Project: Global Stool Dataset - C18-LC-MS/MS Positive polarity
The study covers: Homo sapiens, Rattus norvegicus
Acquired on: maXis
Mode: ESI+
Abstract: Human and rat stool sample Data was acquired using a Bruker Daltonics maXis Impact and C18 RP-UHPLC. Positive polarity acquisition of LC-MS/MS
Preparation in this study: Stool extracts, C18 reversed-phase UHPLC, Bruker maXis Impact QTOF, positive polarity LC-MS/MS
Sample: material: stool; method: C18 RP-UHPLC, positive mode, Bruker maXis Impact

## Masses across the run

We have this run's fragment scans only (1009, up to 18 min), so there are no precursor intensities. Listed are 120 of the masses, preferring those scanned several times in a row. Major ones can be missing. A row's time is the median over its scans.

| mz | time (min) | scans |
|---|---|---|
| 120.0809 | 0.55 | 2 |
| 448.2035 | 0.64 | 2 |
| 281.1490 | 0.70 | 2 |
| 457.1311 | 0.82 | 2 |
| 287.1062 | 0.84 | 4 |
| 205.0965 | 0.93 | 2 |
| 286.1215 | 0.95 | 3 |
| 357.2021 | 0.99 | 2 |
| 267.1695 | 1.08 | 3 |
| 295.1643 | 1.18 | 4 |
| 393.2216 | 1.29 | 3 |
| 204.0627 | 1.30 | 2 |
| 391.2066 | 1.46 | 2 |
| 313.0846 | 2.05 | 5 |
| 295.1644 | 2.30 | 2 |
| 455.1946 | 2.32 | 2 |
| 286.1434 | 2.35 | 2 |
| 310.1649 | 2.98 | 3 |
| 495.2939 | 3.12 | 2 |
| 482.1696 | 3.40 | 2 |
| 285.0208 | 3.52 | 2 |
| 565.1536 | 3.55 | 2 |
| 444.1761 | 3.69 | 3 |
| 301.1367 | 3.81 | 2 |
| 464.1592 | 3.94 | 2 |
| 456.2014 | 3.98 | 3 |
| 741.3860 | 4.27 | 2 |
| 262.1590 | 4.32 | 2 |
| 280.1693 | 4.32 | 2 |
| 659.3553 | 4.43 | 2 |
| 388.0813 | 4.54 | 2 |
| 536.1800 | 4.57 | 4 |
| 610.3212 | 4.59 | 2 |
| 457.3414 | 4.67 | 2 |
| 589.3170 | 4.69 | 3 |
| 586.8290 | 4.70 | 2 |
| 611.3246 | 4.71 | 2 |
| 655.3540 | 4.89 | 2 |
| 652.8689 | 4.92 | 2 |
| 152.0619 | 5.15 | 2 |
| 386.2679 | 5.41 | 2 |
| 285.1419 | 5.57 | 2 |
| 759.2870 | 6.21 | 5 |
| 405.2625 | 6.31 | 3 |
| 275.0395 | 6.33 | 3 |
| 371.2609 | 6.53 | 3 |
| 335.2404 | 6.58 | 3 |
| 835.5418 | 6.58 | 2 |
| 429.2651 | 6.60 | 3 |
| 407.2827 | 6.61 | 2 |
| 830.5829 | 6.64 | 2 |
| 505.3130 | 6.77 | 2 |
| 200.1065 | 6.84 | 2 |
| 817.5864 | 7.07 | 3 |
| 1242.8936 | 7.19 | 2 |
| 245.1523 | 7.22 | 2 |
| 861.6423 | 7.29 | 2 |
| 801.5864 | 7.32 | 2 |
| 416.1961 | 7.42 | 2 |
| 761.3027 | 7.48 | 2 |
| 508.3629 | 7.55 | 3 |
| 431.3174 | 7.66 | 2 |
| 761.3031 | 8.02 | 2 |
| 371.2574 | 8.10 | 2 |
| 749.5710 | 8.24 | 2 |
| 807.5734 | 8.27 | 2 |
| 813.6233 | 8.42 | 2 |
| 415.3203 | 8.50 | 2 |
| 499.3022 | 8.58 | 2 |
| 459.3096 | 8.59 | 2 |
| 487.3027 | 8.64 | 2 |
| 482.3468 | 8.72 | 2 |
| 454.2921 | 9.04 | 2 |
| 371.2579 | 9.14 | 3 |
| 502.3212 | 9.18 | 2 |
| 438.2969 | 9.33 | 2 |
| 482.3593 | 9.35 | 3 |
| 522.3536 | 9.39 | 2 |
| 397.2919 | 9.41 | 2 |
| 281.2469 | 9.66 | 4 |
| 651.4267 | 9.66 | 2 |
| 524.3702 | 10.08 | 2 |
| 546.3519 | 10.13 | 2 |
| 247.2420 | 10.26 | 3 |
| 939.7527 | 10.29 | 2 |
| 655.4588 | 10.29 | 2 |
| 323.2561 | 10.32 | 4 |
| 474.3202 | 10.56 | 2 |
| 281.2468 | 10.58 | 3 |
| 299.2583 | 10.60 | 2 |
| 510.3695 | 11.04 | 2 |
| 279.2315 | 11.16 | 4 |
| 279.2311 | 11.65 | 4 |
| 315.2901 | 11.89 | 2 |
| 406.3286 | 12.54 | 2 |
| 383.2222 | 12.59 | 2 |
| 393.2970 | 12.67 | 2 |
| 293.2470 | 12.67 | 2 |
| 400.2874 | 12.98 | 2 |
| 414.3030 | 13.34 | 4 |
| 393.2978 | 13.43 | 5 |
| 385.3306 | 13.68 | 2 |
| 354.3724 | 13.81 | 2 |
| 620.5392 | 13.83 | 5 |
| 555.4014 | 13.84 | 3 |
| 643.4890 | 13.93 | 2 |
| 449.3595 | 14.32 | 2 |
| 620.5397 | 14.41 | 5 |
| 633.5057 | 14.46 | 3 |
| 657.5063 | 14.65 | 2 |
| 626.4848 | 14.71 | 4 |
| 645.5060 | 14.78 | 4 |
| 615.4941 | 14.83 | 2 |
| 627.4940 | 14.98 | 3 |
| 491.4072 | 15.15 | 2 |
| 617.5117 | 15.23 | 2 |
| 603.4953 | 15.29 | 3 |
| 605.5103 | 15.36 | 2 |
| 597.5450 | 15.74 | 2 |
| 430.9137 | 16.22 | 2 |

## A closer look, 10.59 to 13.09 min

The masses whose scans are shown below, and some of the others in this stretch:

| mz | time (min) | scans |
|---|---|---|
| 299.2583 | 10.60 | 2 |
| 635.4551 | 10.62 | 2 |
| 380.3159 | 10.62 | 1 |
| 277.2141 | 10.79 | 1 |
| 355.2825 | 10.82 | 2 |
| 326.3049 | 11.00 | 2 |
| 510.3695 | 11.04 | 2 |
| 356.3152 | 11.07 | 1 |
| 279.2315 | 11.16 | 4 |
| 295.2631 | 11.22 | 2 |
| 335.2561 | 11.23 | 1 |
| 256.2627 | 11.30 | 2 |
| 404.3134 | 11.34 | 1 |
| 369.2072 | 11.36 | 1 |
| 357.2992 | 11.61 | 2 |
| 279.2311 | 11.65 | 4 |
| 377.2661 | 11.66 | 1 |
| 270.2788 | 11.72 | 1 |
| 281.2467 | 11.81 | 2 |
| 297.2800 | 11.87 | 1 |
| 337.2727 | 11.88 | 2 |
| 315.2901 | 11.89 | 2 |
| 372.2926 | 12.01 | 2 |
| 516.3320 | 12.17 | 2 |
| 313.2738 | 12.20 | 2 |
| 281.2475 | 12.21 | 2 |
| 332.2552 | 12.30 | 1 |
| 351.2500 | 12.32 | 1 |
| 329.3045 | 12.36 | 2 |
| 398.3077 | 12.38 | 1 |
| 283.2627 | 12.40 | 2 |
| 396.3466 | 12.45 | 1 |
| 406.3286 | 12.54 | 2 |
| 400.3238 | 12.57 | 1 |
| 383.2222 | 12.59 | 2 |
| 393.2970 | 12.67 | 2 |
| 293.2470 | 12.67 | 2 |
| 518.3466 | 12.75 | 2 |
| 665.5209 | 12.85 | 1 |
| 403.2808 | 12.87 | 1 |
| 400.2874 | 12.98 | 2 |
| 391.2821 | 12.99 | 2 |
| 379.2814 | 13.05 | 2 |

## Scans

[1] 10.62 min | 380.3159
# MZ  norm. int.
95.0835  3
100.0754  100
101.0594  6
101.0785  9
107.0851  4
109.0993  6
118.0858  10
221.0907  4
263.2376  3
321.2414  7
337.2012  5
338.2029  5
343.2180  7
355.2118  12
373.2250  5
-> Candidate ion formulas, none certain: C23H42NO3+, score 0.90. The first would be C23H41NO3 as [M+H]+. If C23H42NO3+: assigned product ions: 321.2414 C20H33O3+, 118.0858 C5H12NO2+, 101.0594 C5H9O2+, 100.0754 C5H10NO+.

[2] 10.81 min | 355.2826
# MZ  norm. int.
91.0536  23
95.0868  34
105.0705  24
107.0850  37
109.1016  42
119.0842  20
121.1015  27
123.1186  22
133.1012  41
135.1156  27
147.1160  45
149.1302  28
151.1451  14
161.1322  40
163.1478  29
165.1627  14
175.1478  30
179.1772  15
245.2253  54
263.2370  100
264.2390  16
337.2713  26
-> Likely formula C21H38O4 ([M+H]+, ion C21H39O4+). Estimated probability 0.98.
Assigned peaks:
  m/z 91.0536 C7H7+
  m/z 105.0705 C8H9+
  m/z 107.0850 C8H11+
  m/z 109.1016 C8H13+
  m/z 119.0842 C9H11+
  m/z 121.1015 C9H13+
  m/z 133.1012 C10H13+
  m/z 135.1156 C10H15+
  m/z 147.1160 C11H15+
  m/z 161.1322 C12H17+
  m/z 163.1478 C12H19+
  m/z 165.1627 C12H21+
  m/z 175.1478 C13H19+
  m/z 245.2253 C18H29+
  m/z 263.2370 C18H31O+
  m/z 337.2713 C21H37O3+

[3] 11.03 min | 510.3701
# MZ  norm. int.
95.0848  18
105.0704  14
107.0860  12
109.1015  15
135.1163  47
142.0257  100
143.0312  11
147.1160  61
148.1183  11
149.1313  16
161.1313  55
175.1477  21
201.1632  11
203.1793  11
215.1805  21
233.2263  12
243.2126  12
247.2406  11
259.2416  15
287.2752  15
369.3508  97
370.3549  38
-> [M+H]+ of C29H52NO4P; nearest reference C(N)COP(=O)(O)OC1CCC2(C)C(=CCC3C2CCC2(C)C(C(C)CCCC(C)C)CCC32)C1, or a close isomer.
Assigned peaks:
  m/z 95.0848 C7H11+
  m/z 105.0704 C8H9+
  m/z 107.0860 C8H11+
  m/z 109.1015 C8H13+
  m/z 135.1163 C10H15+
  m/z 142.0257 C2H9NO4P+
  m/z 147.1160 C11H15+
  m/z 149.1313 C11H17+
  m/z 161.1313 C12H17+
  m/z 175.1477 C13H19+
  m/z 201.1632 C15H21+
  m/z 203.1793 C15H23+
  m/z 233.2263 C17H29+
  m/z 247.2406 C18H31+
  m/z 259.2416 C19H31+
  m/z 369.3508 C27H45+

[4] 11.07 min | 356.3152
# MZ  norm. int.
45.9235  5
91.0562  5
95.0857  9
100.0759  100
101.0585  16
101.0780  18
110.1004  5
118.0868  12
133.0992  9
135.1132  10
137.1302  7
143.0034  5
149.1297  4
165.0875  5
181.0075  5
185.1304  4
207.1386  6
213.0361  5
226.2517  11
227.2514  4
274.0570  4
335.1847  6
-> Likely formula C21H41NO3 ([M+H]+, ion C21H42NO3+). Estimated probability 0.79.
Assigned peaks:
  m/z 95.0857 C7H11+
  m/z 100.0759 C5H10NO+
  m/z 101.0585 C5H9O2+
  m/z 118.0868 C5H12NO2+
  m/z 226.2517 C15H32N+

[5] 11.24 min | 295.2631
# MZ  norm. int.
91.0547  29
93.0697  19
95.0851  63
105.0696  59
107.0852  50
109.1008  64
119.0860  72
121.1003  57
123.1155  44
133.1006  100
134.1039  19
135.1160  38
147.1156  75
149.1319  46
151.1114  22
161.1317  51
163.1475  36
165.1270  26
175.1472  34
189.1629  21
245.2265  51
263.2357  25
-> Composition C19H35O2+; not identified further. Estimated probability 1.00.
Assigned peaks:
  m/z 91.0547 C7H7+
  m/z 93.0697 C7H9+
  m/z 95.0851 C7H11+
  m/z 105.0696 C8H9+
  m/z 107.0852 C8H11+
  m/z 109.1008 C8H13+
  m/z 119.0860 C9H11+
  m/z 121.1003 C9H13+
  m/z 123.1155 C9H15+
  m/z 133.1006 C10H13+
  m/z 135.1160 C10H15+
  m/z 147.1156 C11H15+
  m/z 149.1319 C11H17+
  m/z 151.1114 C10H15O+
  m/z 161.1317 C12H17+
  m/z 163.1475 C12H19+
  m/z 165.1270 C11H17O+
  m/z 245.2265 C18H29+
  m/z 263.2357 C18H31O+

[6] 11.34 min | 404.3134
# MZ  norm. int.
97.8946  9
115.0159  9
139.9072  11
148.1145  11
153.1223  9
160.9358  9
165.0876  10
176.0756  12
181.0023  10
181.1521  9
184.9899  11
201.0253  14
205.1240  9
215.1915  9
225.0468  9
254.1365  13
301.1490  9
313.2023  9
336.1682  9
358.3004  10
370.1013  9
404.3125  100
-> Best ion formula, uncertain: C23H43NNaO3+. Another ion of the same compound would help confirm this.

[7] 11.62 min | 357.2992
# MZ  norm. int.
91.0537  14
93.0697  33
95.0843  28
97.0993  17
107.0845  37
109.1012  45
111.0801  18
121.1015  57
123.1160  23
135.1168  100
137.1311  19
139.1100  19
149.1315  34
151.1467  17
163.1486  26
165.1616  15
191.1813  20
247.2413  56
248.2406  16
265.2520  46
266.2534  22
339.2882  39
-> Tentative: MG 18:1 (C21H40O4, [M+H]+).
Assigned peaks:
  m/z 93.0697 C7H9+
  m/z 95.0843 C7H11+
  m/z 107.0845 C8H11+
  m/z 109.1012 C8H13+
  m/z 111.0801 C7H11O+
  m/z 121.1015 C9H13+
  m/z 123.1160 C9H15+
  m/z 135.1168 C10H15+
  m/z 137.1311 C10H17+
  m/z 149.1315 C11H17+
  m/z 151.1467 C11H19+
  m/z 163.1486 C12H19+
  m/z 247.2413 C18H31+
  m/z 265.2520 C18H33O+
  m/z 339.2882 C21H39O3+

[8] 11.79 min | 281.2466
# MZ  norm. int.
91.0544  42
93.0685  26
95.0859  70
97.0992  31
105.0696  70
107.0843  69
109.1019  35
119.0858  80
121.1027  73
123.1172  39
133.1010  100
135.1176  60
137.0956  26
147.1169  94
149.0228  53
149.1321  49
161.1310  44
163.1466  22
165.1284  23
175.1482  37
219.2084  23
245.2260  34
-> Composition C18H33O2+; not identified further. Estimated probability 1.00.
Assigned peaks:
  m/z 91.0544 C7H7+
  m/z 95.0859 C7H11+
  m/z 105.0696 C8H9+
  m/z 107.0843 C8H11+
  m/z 119.0858 C9H11+
  m/z 123.1172 C9H15+
  m/z 133.1010 C10H13+
  m/z 137.0956 C9H13O+
  m/z 147.1169 C11H15+
  m/z 149.1321 C11H17+
  m/z 245.2260 C18H29+

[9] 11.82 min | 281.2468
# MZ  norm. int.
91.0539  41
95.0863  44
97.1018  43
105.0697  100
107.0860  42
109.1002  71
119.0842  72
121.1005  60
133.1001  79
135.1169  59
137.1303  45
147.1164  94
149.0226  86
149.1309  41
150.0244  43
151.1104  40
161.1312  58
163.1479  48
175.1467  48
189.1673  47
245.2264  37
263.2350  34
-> Composition C18H33O2+; not identified further. Estimated probability 1.00. Class: Fatty Acyls.
Assigned peaks:
  m/z 91.0539 C7H7+
  m/z 97.1018 C7H13+
  m/z 105.0697 C8H9+
  m/z 107.0860 C8H11+
  m/z 109.1002 C8H13+
  m/z 119.0842 C9H11+
  m/z 121.1005 C9H13+
  m/z 133.1001 C10H13+
  m/z 135.1169 C10H15+
  m/z 147.1164 C11H15+
  m/z 151.1104 C10H15O+
  m/z 163.1479 C12H19+
  m/z 245.2264 C18H29+
  m/z 263.2350 C18H31O+

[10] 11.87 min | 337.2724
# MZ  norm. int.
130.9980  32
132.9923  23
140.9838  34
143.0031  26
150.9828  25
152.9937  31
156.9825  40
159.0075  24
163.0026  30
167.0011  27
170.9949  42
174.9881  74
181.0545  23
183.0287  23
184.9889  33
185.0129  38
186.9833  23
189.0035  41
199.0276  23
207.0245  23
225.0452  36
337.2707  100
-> Composition C19H38NaO3+; not identified further. Another ion of the same compound would help confirm this. Some main peaks are unassigned, so the spectrum may be mixed.

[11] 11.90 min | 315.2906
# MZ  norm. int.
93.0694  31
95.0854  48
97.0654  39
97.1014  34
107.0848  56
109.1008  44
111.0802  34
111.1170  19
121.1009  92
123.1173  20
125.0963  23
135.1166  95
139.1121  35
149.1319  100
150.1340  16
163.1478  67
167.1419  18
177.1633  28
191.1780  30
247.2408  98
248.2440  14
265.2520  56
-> Likely formula C19H38O3 ([M+H]+, ion C19H39O3+). Estimated probability 0.99. Class: Fatty Acyls.
Assigned peaks:
  m/z 93.0694 C7H9+
  m/z 95.0854 C7H11+
  m/z 97.0654 C6H9O+
  m/z 97.1014 C7H13+
  m/z 107.0848 C8H11+
  m/z 109.1008 C8H13+
  m/z 111.0802 C7H11O+
  m/z 111.1170 C8H15+
  m/z 121.1009 C9H13+
  m/z 123.1173 C9H15+
  m/z 125.0963 C8H13O+
  m/z 135.1166 C10H15+
  m/z 139.1121 C9H15O+
  m/z 149.1319 C11H17+
  m/z 163.1478 C12H19+
  m/z 167.1419 C11H19O+
  m/z 247.2408 C18H31+
  m/z 265.2520 C18H33O+

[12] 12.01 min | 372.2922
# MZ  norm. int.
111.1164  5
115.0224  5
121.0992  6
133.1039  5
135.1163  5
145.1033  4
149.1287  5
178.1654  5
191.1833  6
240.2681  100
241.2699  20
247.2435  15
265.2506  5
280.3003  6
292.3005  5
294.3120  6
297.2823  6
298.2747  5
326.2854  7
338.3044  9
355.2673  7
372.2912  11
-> Candidate ion formulas, none certain: C21H42NO2S+, score 0.72. The first would be C21H41NO2S as [M+H]+. If C21H42NO2S+: peaks explained: 355.2673 C21H39O2S+, 338.3044 C21H40NO2+, 326.2854 C20H40NS+, 298.2747 C18H36NO2+, 292.3005 C20H38N+, 280.3003 C19H38N+, 265.2506 C18H33O+, 240.2681 C16H34N+, 145.1033 C8H17S+, 135.1163 C10H15+, 133.1039 C7H17S+, 111.1164 C8H15+.

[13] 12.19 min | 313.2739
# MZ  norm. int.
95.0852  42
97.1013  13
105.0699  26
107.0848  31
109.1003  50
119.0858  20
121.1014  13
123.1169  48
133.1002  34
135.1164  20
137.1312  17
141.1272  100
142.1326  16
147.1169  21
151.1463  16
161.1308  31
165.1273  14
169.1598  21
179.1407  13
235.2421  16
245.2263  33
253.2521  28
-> Likely formula C19H36O3 ([M+H]+, ion C19H37O3+). Estimated probability 0.98.
Ranked candidates for C19H36O3 [M+H]+:
  0.10 Methyl 10-oxooctadecanoate, CCCCCCCCC(=O)CCCCCCCCC(=O)OC
  0.90 none of these
Assigned peaks:
  m/z 95.0852 C7H11+
  m/z 97.1013 C7H13+
  m/z 105.0699 C8H9+
  m/z 107.0848 C8H11+
  m/z 109.1003 C8H13+
  m/z 119.0858 C9H11+
  m/z 121.1014 C9H13+
  m/z 123.1169 C9H15+
  m/z 133.1002 C10H13+
  m/z 135.1164 C10H15+
  m/z 137.1312 C10H17+
  m/z 141.1272 C9H17O+
  m/z 147.1169 C11H15+
  m/z 165.1273 C11H17O+
  m/z 235.2421 C17H31+
  m/z 245.2263 C18H29+
  m/z 253.2521 C17H33O+

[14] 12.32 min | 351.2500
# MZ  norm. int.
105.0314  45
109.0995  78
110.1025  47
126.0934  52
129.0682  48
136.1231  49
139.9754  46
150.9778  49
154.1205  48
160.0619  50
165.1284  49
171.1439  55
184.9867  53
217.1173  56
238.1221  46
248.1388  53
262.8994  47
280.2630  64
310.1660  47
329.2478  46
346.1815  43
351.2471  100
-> Best ion formula, uncertain: C19H36NaO4+. Another ion of the same compound would help confirm this. Some main peaks are unassigned, so the spectrum may be mixed.

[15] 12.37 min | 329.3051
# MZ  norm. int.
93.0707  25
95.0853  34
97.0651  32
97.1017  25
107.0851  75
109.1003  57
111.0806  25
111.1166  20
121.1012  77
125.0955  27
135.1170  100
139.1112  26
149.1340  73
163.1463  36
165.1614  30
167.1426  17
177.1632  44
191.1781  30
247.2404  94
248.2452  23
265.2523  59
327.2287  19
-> Likely formula C20H40O3 ([M+H]+, ion C20H41O3+). Estimated probability 0.97.
Ranked candidates for C20H40O3 [M+H]+:
  0.08 ethyl 18-hydroxyoctadecanoate, CCOC(=O)CCCCCCCCCCCCCCCCCO
  0.06 ethyl 12-hydroxyoctadecanoate, CCCCCCC(O)CCCCCCCCCCC(=O)OCC
  0.04 ethyl 10-hydroxyoctadecanoate, CCCCCCCCC(O)CCCCCCCCC(=O)OCC
  0.82 none of these
Assigned peaks:
  m/z 95.0853 C7H11+
  m/z 97.0651 C6H9O+
  m/z 97.1017 C7H13+
  m/z 107.0851 C8H11+
  m/z 109.1003 C8H13+
  m/z 111.0806 C7H11O+
  m/z 111.1166 C8H15+
  m/z 121.1012 C9H13+
  m/z 125.0955 C8H13O+
  m/z 135.1170 C10H15+
  m/z 139.1112 C9H15O+
  m/z 167.1426 C11H19O+
  m/z 177.1632 C13H21+
  m/z 247.2404 C18H31+
  m/z 265.2523 C18H33O+

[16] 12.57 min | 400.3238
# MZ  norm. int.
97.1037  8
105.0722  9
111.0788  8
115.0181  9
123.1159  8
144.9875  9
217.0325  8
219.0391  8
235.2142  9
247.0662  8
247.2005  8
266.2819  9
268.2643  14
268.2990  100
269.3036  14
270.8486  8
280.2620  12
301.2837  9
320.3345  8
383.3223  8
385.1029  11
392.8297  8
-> Candidate ion formulas, none certain: C23H46NO2S+, score 0.44. Small ions: 123.1159 C9H15+.

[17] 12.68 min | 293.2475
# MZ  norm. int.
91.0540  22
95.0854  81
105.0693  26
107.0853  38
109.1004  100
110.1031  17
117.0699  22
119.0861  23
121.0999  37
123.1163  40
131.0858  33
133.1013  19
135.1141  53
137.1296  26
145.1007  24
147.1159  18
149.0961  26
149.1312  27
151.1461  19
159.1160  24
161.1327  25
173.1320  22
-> Composition C19H33O2+; not identified further. Estimated probability 1.00.
Assigned peaks:
  m/z 91.0540 C7H7+
  m/z 95.0854 C7H11+
  m/z 105.0693 C8H9+
  m/z 107.0853 C8H11+
  m/z 109.1004 C8H13+
  m/z 117.0699 C9H9+
  m/z 119.0861 C9H11+
  m/z 121.0999 C9H13+
  m/z 123.1163 C9H15+
  m/z 131.0858 C10H11+
  m/z 133.1013 C10H13+
  m/z 145.1007 C11H13+
  m/z 147.1159 C11H15+
  m/z 149.0961 C10H13O+
  m/z 149.1312 C11H17+
  m/z 159.1160 C12H15+
  m/z 161.1327 C12H17+

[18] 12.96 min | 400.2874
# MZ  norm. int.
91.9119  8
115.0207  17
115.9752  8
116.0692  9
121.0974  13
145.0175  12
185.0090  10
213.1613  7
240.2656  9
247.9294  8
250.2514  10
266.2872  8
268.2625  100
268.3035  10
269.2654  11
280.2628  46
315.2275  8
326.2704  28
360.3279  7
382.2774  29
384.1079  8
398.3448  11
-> Best ion formula, uncertain: C22H42NO3S+. Estimated probability 0.74.
Assigned peaks:
  m/z 115.0207 C5H7OS+
  m/z 250.2514 C17H32N+
  m/z 268.2625 C17H34NO+
  m/z 280.2628 C18H34NO+
  m/z 382.2774 C22H40NO2S+

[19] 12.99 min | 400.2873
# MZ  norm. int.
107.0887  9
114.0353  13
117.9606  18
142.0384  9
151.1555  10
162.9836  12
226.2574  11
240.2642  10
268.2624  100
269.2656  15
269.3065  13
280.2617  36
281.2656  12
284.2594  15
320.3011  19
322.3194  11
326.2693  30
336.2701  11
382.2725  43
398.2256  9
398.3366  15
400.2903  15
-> Best ion formula, uncertain: C22H42NO3S+. Estimated probability 0.52.
Assigned peaks:
  m/z 268.2624 C17H34NO+
  m/z 280.2617 C18H34NO+
  m/z 284.2594 C17H34NO2+
  m/z 326.2693 C19H36NO3+
  m/z 336.2701 C21H38NS+
  m/z 400.2903 C22H42NO3S+ precursor

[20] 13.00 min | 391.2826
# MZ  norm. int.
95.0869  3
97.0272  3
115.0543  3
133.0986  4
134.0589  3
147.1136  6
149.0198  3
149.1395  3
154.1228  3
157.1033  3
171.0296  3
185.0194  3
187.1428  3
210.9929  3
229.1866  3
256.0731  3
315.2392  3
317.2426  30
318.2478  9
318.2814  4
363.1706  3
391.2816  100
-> Small ions: 154.1228 C9H16NO+, 149.1395 C5H17N4O+, 115.0543 C9H7+.

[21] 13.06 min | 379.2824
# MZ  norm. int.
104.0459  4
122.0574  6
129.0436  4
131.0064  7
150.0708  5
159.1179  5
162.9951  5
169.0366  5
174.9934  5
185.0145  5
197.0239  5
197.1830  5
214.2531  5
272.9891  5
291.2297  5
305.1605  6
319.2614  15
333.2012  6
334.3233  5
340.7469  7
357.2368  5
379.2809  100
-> Precursor loses C2H4O2 to 319.2614. Small ions: 129.0436 C8H5N2+.

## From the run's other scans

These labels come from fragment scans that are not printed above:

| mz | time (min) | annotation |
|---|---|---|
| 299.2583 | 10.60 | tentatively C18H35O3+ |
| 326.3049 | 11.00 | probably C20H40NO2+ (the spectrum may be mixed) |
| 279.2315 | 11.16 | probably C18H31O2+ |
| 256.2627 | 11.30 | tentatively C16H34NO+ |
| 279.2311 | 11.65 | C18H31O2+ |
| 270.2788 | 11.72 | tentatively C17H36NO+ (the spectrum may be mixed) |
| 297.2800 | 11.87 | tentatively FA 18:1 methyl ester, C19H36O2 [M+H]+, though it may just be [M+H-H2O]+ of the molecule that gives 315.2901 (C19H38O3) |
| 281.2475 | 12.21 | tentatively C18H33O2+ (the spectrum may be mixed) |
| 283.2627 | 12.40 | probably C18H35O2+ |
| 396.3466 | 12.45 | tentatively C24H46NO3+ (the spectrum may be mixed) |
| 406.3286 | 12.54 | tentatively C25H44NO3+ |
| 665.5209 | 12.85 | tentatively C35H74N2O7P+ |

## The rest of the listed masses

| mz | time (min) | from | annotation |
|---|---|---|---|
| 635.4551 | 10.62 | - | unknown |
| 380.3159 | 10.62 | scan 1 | unknown |
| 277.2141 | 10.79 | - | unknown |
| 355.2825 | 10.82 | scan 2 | probably C21H38O4 [M+H]+ |
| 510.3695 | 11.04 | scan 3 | tentatively CC(C)CCCC(C)C1CCC2C3CC=C4CC(OP(=O)(O)OCCN)CCC4(C)C3CCC12C or an isomer, C29H52NO4P [M+H]+ |
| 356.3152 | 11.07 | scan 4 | probably C21H41NO3 [M+H]+ |
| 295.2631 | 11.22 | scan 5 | C19H35O2+ |
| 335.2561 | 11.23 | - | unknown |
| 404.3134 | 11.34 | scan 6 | tentatively C23H43NNaO3+ |
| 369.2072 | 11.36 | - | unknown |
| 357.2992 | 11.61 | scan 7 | tentatively MG 18:1 or an isomer, C21H40O4 [M+H]+ |
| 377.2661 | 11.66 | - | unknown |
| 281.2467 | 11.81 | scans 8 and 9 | C18H33O2+ |
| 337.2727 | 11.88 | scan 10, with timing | probably [M+Na]+ of the molecule that gives 315.2901 (C19H38O3) |
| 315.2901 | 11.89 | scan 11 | probably C19H38O3 [M+H]+ |
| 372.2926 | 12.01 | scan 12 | unknown |
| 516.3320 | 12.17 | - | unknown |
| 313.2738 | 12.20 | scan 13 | probably C19H36O3 [M+H]+ |
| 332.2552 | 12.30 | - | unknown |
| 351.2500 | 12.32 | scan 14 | tentatively C19H36NaO4+ (the spectrum may be mixed) |
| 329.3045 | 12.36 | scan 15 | probably C20H40O3 [M+H]+ |
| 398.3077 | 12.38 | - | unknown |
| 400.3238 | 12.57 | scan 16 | unknown |
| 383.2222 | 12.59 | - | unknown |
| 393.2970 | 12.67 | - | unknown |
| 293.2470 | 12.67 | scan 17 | C19H33O2+ |
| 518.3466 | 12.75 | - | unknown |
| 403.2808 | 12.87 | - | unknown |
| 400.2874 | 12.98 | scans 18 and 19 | tentatively C22H42NO3S+ |
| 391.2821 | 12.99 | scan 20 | unknown |
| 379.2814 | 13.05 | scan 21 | unknown |

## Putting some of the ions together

- At 11.89 min, 2 masses probably come from one molecule, C19H38O3: 315.2901 [M+H]+ and 337.2727 [M+Na]+.